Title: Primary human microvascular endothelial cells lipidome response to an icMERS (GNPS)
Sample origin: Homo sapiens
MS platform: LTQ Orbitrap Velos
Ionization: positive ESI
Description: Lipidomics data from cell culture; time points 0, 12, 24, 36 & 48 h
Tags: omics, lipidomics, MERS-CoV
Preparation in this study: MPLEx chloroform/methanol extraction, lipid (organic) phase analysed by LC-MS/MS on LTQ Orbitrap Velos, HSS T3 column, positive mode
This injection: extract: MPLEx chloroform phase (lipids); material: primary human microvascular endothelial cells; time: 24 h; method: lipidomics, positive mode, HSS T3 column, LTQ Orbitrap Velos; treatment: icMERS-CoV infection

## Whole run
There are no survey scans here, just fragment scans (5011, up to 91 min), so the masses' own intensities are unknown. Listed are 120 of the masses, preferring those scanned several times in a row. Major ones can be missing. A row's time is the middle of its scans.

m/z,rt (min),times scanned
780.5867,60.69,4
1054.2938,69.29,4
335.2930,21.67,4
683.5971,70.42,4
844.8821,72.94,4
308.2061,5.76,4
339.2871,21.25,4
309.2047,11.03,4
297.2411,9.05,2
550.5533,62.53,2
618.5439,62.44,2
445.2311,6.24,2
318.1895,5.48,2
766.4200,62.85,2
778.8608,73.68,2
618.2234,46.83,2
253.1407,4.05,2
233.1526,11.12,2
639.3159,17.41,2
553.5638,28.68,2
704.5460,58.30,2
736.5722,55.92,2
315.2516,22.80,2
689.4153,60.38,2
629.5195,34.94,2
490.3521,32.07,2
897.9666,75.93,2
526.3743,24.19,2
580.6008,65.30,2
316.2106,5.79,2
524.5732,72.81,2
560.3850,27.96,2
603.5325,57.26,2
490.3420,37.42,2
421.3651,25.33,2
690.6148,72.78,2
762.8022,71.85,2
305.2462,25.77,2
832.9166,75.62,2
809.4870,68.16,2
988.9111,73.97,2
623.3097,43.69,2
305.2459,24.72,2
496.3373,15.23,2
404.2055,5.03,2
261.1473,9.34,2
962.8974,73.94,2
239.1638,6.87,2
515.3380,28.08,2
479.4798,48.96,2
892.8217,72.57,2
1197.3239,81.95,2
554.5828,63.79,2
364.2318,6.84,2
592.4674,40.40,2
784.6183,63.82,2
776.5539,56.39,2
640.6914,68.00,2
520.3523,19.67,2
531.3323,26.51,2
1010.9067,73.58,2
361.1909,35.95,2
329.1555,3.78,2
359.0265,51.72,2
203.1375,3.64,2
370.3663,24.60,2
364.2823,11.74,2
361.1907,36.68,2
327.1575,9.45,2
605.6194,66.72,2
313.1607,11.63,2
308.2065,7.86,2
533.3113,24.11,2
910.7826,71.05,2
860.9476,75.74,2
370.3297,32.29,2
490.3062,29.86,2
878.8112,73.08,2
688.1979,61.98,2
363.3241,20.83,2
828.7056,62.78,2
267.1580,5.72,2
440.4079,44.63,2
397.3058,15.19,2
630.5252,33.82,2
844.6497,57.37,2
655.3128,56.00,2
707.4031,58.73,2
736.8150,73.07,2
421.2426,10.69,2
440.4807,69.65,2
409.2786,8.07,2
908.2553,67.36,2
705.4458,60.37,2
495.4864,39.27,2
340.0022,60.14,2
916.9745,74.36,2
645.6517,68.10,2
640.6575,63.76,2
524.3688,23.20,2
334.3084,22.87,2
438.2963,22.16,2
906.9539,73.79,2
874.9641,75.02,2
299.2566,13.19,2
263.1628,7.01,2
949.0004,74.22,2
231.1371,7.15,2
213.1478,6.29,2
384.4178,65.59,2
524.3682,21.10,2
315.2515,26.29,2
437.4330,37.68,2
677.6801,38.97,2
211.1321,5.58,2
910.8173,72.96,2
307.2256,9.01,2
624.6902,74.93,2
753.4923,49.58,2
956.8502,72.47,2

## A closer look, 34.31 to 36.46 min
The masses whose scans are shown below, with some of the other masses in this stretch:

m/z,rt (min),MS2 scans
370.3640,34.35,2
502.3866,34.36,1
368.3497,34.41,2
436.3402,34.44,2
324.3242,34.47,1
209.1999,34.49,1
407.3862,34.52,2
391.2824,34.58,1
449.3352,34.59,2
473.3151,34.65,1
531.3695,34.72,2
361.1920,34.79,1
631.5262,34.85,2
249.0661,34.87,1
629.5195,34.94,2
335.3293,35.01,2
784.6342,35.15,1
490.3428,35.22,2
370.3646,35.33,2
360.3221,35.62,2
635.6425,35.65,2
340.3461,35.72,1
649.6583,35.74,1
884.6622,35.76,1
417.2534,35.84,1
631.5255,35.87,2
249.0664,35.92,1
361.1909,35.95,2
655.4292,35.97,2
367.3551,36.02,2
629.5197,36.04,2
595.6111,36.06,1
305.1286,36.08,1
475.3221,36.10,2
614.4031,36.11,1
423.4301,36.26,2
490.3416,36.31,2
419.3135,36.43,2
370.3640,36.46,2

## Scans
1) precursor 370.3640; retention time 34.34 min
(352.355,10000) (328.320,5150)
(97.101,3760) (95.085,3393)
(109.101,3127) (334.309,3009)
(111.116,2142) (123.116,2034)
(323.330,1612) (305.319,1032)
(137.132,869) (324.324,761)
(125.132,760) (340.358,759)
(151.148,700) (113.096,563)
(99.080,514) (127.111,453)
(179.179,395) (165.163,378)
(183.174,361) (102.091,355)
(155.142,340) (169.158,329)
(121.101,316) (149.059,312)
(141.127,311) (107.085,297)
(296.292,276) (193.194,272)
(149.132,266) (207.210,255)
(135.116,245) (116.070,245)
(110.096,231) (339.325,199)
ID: Precursor loses H2O to 352.355. By mass alone: 151.148 C11H19+, 137.132 C10H17+, 125.132 C9H17+, 123.116 C9H15+, 113.096 C7H13O+, 111.116 C8H15+, 109.101 C8H13+, 99.080 C6H11O+, 97.101 C7H13+, 95.085 C7H11+.

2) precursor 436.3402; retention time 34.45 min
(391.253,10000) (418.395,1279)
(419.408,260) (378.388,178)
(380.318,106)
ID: Ion formula probably C26H46NO4+. Much of the strong signal is not assigned to this ion.

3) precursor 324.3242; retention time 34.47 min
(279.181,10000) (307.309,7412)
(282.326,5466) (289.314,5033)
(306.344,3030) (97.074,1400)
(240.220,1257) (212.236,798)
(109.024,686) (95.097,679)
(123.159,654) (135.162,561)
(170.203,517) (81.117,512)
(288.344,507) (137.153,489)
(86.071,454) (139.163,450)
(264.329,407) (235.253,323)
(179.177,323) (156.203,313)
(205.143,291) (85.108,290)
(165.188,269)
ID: Ion formula probably C21H42NO+. This scan alone may not settle the call.

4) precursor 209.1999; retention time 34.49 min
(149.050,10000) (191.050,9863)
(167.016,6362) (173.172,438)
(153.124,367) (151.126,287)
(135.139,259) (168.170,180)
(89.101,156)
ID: Ion formula probably C13H25N2+. This scan alone may not settle the call. Much of the strong signal is not assigned to this ion.

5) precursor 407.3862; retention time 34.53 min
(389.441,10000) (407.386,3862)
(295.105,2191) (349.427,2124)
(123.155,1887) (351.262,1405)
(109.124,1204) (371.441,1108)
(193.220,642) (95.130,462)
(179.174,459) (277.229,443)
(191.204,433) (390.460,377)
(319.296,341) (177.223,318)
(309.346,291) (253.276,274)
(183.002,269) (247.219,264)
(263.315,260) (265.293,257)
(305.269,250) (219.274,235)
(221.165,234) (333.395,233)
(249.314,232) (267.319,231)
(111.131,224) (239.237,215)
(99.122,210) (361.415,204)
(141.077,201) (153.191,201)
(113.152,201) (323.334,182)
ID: Composition C27H51O2+; not identified further. This scan alone may not settle the call. Much of the strong signal is not assigned to this ion.

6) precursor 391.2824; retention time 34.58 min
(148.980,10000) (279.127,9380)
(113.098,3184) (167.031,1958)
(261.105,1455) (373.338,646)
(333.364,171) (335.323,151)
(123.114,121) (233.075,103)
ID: Ion formula probably C24H39O4+. This scan alone may not settle the call. Much of the strong signal is not assigned to this ion.

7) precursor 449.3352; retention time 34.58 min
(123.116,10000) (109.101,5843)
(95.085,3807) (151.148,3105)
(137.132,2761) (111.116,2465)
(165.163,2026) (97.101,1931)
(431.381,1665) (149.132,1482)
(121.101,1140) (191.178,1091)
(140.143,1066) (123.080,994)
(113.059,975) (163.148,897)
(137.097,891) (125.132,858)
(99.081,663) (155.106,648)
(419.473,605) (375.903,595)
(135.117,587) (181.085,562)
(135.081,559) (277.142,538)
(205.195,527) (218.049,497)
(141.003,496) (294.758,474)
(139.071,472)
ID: Candidate ion formulas, none certain: C26H45N2O4+ 0.75. If right, neutral C26H44N2O4, [M+H]+. If C26H45N2O4+: fragment formulas: 277.142 C16H21O4+, 205.195 C15H25+, 191.178 C14H23+, 181.085 C10H13O3+, 165.163 C12H21+, 163.148 C12H19+, 155.106 C9H15O2+, 151.148 C11H19+, 149.132 C11H17+, 140.143 C9H18N+, 139.071 C3H11N2O4+, 137.132 C10H17+, 135.117 C10H15+, 125.132 C9H17+, 123.116 C9H15+, 123.080 C8H11O+, 121.101 C9H13+, 113.059 C6H9O2+, 111.116 C8H15+, 109.101 C8H13+, 99.081 C6H11O+, 97.101 C7H13+, 95.085 C7H11+.

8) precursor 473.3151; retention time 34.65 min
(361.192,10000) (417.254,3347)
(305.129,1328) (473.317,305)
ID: Likely formula C29H45O3P ([M+H]+, ion C29H46O3P+). Class: Benzene and substituted derivatives.
Peak assignments:
  473.317 = precursor
  417.254 = C25H38O3P+ (C4H8 lost)
  361.192 = C21H30O3P+
  305.129 = C17H22O3P+

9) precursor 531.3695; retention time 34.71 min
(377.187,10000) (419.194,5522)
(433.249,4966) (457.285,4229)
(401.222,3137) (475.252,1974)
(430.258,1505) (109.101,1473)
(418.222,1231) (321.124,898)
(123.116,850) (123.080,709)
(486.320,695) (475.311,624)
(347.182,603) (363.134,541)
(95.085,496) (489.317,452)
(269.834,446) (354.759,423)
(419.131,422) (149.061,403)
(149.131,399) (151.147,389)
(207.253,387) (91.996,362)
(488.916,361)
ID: By mass alone: 123.116 C9H15+, 123.080 C8H11O+, 109.101 C8H13+.

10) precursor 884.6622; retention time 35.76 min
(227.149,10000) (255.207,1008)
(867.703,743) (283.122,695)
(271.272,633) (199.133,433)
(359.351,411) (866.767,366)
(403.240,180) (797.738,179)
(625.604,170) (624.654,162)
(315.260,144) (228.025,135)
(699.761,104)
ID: Composition C46H94NO14+; not identified further. This scan alone may not settle the call. Much of the strong signal is not assigned to this ion.

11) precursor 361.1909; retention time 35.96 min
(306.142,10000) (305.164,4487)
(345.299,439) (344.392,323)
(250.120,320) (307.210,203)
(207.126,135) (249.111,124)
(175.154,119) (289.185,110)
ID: Ion formula probably C20H26FN2O3+. This scan alone may not settle the call.

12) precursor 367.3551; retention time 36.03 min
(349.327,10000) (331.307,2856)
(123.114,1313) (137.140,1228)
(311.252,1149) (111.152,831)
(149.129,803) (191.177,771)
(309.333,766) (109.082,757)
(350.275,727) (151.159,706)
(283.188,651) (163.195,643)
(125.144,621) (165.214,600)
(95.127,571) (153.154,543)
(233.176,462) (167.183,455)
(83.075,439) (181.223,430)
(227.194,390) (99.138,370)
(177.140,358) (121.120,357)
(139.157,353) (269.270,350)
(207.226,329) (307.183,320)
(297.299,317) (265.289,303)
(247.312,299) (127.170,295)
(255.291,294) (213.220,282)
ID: Composition C24H47O2+; not identified further. This scan alone may not settle the call. Much of the strong signal is not assigned to this ion.

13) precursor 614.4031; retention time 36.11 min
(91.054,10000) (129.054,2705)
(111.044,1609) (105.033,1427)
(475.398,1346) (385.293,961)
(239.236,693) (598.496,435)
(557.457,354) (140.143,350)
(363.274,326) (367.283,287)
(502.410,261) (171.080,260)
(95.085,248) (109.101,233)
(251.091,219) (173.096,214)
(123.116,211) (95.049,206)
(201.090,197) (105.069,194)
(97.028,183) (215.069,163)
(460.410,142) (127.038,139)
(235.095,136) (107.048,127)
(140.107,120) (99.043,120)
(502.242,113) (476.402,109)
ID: Likely formula C36H52O7 ([M+NH4]+, ion C36H56NO7+).
Peak assignments:
  385.293 = C22H41O5+
  239.236 = C16H31O+
  129.054 = C6H9O3+
  111.044 = C6H7O2+
  105.033 = C7H5O+
  91.054 = C7H7+
Ranked candidates for C36H52O7 [M+NH4]+:
  CCCCCCCCCCCCCCCC(=O)OCC(O)C1OC(c2ccccc2)OC2COC(c3ccccc3)OC21 18%
  CC(C)CCCCCCCCCCCCC(=O)OCC(O)C1OC(c2ccccc2)OC2COC(c3ccccc3)OC21 10%
  not listed 72%

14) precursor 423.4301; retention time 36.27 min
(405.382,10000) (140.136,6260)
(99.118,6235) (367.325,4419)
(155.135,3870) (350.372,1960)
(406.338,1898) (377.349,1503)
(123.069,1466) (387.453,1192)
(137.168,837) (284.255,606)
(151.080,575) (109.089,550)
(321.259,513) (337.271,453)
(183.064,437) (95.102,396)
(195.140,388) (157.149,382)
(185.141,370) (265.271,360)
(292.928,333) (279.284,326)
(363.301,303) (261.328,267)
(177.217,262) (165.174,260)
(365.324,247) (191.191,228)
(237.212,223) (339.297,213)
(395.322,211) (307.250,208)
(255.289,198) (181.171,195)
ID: Ion formula probably C27H55N2O+. This scan alone may not settle the call. Much of the strong signal is not assigned to this ion.

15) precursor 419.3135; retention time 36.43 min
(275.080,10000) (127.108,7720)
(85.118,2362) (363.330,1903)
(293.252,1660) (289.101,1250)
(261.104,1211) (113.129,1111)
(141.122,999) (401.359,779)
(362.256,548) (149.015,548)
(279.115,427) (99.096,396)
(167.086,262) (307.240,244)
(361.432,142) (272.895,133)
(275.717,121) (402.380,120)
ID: Ion formula probably C26H43O4+. Much of the strong signal is not assigned to this ion.

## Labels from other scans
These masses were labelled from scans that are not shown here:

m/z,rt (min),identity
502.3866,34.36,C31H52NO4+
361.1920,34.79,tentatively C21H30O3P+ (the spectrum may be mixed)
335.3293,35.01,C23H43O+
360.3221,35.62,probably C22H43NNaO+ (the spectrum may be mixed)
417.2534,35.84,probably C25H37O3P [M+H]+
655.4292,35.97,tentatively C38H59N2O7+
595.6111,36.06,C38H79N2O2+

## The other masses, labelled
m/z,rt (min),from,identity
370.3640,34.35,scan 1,unknown
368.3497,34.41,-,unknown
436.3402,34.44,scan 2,tentatively C26H46NO4+ (the spectrum may be mixed)
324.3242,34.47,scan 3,tentatively C21H42NO+
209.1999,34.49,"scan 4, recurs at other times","tentatively C13H25N2+ (the spectrum may be mixed) (perhaps background, or a peak's tail)"
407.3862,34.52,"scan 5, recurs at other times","probably C27H51O2+ (the spectrum may be mixed) (perhaps background, or a peak's tail)"
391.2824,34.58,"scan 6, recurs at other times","tentatively C24H39O4+ (the spectrum may be mixed) (perhaps background, or a peak's tail)"
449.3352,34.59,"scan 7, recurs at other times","unknown (perhaps background, or a peak's tail)"
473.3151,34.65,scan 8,probably C29H45O3P [M+H]+
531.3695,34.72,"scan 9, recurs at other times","unknown (perhaps background, or a peak's tail)"
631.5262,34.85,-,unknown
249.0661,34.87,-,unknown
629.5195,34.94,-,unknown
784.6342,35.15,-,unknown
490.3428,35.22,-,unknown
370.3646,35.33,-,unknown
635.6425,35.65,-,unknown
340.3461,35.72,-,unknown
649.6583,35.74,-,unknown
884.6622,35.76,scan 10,probably C46H94NO14+ (the spectrum may be mixed)
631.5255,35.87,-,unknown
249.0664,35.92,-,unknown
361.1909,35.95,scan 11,tentatively C20H26FN2O3+
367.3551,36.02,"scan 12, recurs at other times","probably C24H47O2+ (the spectrum may be mixed) (perhaps background, or a peak's tail)"
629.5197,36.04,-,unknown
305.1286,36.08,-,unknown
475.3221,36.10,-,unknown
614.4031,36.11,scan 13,probably C36H52O7 [M+NH4]+
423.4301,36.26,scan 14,tentatively C27H55N2O+ (the spectrum may be mixed)
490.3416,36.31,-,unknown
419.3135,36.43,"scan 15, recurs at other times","tentatively C26H43O4+ (the spectrum may be mixed) (perhaps background, or a peak's tail)"
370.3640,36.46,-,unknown